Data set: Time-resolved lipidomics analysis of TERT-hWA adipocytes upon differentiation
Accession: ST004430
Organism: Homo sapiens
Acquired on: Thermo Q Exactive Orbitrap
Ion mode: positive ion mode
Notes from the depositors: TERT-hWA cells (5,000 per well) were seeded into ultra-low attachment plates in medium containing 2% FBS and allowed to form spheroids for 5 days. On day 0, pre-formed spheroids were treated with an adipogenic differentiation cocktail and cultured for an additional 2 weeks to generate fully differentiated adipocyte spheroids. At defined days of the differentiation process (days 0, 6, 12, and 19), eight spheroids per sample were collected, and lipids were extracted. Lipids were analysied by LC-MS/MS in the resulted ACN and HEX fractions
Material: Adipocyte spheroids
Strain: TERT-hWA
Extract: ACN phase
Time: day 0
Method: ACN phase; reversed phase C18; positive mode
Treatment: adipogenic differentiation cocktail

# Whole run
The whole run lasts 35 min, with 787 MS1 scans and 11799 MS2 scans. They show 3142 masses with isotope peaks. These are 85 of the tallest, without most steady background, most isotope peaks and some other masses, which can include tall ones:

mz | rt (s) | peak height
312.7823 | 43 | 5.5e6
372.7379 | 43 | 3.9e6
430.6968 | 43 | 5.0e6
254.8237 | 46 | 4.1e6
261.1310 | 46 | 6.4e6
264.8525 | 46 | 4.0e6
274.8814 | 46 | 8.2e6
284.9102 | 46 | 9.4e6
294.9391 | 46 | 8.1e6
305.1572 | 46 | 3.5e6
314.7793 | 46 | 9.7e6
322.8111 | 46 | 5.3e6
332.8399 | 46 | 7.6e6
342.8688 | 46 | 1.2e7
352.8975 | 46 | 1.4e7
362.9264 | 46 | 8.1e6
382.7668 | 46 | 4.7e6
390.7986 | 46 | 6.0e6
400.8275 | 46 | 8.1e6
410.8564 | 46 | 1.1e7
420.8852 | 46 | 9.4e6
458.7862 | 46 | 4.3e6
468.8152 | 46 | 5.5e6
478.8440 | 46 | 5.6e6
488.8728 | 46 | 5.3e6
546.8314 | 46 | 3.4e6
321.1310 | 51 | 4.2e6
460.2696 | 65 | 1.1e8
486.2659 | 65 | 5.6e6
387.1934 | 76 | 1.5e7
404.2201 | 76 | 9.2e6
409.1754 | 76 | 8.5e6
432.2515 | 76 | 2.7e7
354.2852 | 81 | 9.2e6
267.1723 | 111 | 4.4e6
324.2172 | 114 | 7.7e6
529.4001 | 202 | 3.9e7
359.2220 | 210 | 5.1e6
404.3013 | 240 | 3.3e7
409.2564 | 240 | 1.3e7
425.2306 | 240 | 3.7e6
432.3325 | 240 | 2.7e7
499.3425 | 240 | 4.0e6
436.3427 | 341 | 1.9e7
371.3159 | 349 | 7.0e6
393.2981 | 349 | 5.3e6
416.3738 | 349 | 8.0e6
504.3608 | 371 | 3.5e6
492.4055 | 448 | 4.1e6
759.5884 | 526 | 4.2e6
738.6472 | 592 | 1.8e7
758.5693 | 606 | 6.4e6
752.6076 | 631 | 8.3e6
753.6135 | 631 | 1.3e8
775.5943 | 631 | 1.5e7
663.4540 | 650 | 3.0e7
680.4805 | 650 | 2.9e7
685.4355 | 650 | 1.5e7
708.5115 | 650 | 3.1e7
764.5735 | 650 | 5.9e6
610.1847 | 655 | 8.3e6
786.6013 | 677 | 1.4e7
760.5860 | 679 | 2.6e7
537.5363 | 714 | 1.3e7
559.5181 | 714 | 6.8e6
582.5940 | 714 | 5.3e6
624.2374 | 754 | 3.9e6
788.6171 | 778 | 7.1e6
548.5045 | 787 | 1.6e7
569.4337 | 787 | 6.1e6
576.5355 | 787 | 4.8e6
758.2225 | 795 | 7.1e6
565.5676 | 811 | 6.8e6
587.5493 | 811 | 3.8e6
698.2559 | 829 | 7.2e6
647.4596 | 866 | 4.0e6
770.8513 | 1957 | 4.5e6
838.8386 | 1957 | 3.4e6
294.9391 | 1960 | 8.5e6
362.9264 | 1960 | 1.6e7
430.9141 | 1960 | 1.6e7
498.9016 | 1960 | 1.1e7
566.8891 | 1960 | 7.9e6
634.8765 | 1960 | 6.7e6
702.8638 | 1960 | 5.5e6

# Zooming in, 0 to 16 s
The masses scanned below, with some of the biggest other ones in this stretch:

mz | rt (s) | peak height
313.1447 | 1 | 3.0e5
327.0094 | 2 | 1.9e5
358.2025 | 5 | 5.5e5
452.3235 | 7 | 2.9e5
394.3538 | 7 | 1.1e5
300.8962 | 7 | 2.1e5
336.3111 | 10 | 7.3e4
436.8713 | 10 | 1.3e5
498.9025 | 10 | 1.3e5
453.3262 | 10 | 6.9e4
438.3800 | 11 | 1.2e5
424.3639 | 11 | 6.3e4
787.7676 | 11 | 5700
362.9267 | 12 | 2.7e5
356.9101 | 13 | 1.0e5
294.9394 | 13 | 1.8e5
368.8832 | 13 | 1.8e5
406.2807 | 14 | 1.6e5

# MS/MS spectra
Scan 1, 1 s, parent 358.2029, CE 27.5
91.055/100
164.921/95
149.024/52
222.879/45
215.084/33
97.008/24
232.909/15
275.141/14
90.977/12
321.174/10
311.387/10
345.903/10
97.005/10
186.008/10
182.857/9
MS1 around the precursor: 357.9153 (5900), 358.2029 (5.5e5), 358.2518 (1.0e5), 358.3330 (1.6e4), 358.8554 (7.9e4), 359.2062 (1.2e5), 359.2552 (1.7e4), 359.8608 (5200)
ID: Best ion formula, uncertain: C21H28NO4+. A better scan would help confirm this. Some main peaks are unassigned, so the spectrum may be mixed.

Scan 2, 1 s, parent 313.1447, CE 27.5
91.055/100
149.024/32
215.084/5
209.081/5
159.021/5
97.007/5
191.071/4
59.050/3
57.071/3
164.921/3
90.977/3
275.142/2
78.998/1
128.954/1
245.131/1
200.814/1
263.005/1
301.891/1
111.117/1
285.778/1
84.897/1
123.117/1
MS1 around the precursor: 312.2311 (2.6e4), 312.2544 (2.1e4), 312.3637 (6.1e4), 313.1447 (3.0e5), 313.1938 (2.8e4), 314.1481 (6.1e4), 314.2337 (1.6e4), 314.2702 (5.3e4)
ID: Likely Benzyl butyl phthalate, CCCCOC(=O)c1ccccc1C(=O)OCc1ccccc1 or a close isomer (C19H20O4, [M+H]+). Likely class: Benzene and substituted derivatives.
Peak formulas, by exact mass: 91.055 C7H7+; 149.024 C8H5O3+; 209.081 C11H13O4+

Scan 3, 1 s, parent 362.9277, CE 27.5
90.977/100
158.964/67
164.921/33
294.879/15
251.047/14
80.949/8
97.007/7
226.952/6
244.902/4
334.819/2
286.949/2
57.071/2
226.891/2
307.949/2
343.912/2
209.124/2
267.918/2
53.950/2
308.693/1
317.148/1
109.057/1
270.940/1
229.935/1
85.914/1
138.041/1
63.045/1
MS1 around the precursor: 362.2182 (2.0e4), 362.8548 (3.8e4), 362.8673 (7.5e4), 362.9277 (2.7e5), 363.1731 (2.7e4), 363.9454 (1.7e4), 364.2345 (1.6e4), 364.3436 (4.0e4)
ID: Likely salt cluster ion.

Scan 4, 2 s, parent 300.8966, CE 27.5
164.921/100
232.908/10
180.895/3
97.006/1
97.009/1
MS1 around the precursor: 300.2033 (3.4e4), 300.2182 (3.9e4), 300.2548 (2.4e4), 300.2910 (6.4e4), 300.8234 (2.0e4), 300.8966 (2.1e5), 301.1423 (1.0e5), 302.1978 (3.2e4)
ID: Likely inorganic or metal-containing ion.

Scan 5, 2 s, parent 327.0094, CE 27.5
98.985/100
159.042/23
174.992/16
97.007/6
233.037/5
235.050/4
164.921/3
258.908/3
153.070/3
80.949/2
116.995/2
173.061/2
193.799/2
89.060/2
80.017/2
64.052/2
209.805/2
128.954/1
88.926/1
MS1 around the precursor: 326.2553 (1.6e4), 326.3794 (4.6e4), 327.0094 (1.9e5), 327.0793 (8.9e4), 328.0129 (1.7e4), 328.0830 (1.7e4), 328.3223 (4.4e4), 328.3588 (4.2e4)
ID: Best ion formula, uncertain: C9H19Cl3O4P+.

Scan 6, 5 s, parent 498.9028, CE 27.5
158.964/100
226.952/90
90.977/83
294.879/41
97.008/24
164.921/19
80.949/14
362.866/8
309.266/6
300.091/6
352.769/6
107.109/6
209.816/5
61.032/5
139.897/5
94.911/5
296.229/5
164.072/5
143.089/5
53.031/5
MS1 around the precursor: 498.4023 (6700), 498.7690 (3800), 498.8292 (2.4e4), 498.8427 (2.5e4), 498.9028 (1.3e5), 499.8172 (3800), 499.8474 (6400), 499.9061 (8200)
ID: Likely salt cluster ion.

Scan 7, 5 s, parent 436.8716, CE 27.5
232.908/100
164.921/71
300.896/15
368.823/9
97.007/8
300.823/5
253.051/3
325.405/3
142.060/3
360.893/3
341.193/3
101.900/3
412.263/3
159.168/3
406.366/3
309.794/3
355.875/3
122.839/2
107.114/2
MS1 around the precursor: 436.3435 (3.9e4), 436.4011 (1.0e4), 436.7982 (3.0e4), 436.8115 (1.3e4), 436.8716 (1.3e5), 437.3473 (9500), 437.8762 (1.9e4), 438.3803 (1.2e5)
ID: Likely inorganic or metal-containing ion.

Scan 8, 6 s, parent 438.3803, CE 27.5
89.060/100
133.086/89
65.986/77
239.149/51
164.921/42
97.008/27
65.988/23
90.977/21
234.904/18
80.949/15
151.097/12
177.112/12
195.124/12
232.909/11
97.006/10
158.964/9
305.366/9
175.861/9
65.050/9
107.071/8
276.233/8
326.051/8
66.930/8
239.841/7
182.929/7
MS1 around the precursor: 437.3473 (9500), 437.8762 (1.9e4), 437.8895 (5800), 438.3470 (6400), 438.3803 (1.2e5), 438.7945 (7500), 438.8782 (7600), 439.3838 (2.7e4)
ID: Ion C23H52NO6+, likely [M+NH4]+ of C23H48O6; structure open. Likely class: Organooxygen compounds. A better scan would help confirm this.
Peak formulas, by exact mass: 107.071 C4H11O3+; 151.097 C6H15O4+; 195.124 C8H19O5+; 239.149 C10H23O6+
Possible structures for C23H48O6 [M+NH4]+ (probability): 25% 2-[2-[2-[2-(2-tridecoxyethoxy)ethoxy]ethoxy]ethoxy]ethanol, CCCCCCCCCCCCCOCCOCCOCCOCCOCCO; 4% CCCCCCCCCCCC(C)OCCOCCOCCOCCOCCO (in silico); 71% none of these

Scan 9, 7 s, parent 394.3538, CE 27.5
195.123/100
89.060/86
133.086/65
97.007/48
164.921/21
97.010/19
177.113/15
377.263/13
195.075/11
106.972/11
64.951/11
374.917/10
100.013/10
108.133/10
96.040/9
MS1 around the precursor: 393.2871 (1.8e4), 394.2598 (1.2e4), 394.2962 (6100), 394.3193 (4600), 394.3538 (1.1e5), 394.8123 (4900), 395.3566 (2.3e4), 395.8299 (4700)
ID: Ion C21H48NO5+, likely [M+NH4]+ of C21H44O5; structure open. A better scan would help confirm this.
Peak formulas, by exact mass: 195.123 C8H19O5+
Possible structures for C21H44O5 [M+NH4]+ (probability): 18% 2-[2-[2-(2-tridecoxyethoxy)ethoxy]ethoxy]ethanol, CCCCCCCCCCCCCOCCOCCOCCOCCO; 3% CCCCCCCCCCCC(C)OCCOCCOCCOCCO (in silico); 79% none of these

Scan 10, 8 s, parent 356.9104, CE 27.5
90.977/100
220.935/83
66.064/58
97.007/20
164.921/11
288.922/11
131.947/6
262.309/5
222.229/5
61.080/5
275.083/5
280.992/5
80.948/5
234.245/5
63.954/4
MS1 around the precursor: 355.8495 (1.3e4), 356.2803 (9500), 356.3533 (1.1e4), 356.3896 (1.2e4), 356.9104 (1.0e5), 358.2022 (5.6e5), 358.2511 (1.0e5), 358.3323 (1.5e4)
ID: Likely inorganic or metal-containing ion.

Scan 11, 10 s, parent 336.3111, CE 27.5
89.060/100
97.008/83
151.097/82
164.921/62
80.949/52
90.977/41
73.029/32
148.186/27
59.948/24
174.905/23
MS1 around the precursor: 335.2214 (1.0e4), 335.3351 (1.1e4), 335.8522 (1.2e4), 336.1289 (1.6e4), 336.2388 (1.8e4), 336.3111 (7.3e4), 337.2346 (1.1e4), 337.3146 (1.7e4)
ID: Composition C18H42NO4+; not identified further. A better scan would help confirm this. Some main peaks are unassigned, so the spectrum may be mixed. The spectrum may be mixed.

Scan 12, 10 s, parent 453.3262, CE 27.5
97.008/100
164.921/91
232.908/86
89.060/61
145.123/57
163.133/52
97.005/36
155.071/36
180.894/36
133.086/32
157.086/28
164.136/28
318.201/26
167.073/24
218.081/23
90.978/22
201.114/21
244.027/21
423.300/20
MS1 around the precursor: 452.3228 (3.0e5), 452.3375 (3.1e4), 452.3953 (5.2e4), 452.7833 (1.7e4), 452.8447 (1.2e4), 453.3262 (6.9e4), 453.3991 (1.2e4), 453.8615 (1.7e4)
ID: Composition C22H46NO8+; not identified further. The selected precursor is its M+1 isotope peak.

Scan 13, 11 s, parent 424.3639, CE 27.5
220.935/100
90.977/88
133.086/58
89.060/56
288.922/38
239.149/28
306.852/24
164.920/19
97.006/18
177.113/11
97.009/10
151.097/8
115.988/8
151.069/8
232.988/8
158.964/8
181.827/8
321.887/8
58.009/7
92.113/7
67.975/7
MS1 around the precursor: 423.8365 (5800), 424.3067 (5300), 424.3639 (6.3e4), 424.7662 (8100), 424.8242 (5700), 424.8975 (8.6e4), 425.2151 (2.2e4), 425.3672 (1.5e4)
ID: Best ion formula, uncertain: C22H50NO6+. A better scan would help confirm this. Some main peaks are unassigned, so the spectrum may be mixed.

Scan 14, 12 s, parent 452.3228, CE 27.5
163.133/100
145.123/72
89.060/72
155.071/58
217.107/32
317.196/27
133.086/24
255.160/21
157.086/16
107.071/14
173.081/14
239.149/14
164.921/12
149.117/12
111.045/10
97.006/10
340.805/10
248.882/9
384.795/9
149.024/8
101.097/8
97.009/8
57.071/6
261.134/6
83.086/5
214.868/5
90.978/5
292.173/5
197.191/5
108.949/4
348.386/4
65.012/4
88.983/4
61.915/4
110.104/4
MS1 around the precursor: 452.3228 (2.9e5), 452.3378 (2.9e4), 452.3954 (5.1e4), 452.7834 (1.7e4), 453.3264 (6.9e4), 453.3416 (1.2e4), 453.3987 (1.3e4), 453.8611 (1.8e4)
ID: [M+NH4]+ of C22H42O8, probably Bis[2-(2-butoxyethoxy)ethyl] hexandioate, CCCCOCCOCCOC(=O)CCCCC(=O)OCCOCCOCCCC.
Peak formulas, by exact mass: 57.071 C4H9+; 83.086 C6H11+; 89.060 C4H9O2+; 101.097 C6H13O+; 107.071 C4H11O3+; 111.045 C6H7O2+; 133.086 C6H13O3+; 145.123 C8H17O2+; 149.024 C8H5O3+; 149.117 C7H17O3+; 155.071 C8H11O3+; 157.086 C8H13O3+; 163.133 C8H19O3+; 173.081 C8H13O4+; 197.191 C13H25O+; 217.107 C10H17O5+; 239.149 C10H23O6+
Possible structures for C22H42O8 [M+NH4]+ (probability): 70% Bis[2-(2-butoxyethoxy)ethyl] hexandioate, CCCCOCCOCCOC(=O)CCCCC(=O)OCCOCCOCCCC; 30% none of these

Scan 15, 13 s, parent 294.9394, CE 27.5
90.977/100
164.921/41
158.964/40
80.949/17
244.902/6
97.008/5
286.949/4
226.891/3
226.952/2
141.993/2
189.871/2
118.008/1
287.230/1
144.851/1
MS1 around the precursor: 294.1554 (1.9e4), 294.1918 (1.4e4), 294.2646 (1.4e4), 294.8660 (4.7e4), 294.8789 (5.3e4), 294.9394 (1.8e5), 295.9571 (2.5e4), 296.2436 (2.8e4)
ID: Likely salt cluster ion.

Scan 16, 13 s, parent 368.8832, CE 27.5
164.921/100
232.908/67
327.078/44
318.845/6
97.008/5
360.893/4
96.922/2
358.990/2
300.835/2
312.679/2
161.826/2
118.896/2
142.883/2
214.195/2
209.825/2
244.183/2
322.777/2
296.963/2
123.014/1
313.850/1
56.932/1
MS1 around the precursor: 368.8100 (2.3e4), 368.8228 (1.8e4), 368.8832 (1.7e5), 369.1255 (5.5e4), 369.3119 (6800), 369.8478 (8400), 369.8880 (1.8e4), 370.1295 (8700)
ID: Likely inorganic or metal-containing ion.

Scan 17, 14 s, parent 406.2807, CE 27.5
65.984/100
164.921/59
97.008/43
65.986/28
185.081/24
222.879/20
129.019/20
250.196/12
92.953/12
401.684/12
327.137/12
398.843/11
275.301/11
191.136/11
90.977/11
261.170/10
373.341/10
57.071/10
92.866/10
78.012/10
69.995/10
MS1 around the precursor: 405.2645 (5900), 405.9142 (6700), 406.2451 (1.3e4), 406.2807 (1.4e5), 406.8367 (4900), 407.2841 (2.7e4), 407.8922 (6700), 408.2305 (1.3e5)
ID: Best ion formula, uncertain: C20H40NO7+. The call may need more than this one scan. Some main peaks are unassigned, so the spectrum may be mixed.

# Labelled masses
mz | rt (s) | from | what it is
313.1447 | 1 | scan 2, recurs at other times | likely Benzyl butyl phthalate or an isomer, C19H20O4 [M+H]+, usually a lab contaminant (perhaps background, or a peak's tail)
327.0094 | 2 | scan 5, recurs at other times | tentatively C9H19Cl3O4P+ (perhaps background, or a peak's tail)
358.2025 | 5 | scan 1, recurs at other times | tentatively C21H28NO4+ (the spectrum may be mixed) (perhaps background, or a peak's tail)
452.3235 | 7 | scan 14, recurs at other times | likely Bis[2-(2-butoxyethoxy)ethyl] hexandioate, C22H42O8 [M+NH4]+, usually a lab contaminant (perhaps background, or a peak's tail)
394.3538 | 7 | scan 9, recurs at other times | probably C21H44O5 [M+NH4]+ (perhaps background, or a peak's tail)
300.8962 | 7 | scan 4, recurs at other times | probably an inorganic or metal-containing ion (perhaps background, or a peak's tail)
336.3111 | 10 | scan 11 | probably C18H42NO4+ (the spectrum may be mixed)
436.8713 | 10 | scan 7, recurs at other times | probably an inorganic or metal-containing ion (perhaps background, or a peak's tail)
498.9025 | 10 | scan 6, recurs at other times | probably a salt cluster ion (perhaps background, or a peak's tail)
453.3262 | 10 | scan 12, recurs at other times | perhaps an isotope peak of C22H46NO8+ (perhaps background, or a peak's tail)
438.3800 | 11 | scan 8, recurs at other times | probably C23H48O6 [M+NH4]+ (perhaps background, or a peak's tail)
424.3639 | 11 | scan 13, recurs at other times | tentatively C22H50NO6+ (the spectrum may be mixed) (perhaps background, or a peak's tail)
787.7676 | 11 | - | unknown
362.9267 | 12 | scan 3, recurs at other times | probably a salt cluster ion (perhaps background, or a peak's tail)
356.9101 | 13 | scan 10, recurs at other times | probably an inorganic or metal-containing ion (perhaps background, or a peak's tail)
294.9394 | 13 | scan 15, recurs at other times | probably a salt cluster ion (perhaps background, or a peak's tail)
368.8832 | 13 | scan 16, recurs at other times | probably an inorganic or metal-containing ion (perhaps background, or a peak's tail)
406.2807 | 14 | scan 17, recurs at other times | tentatively C20H40NO7+ (the spectrum may be mixed) (perhaps background, or a peak's tail)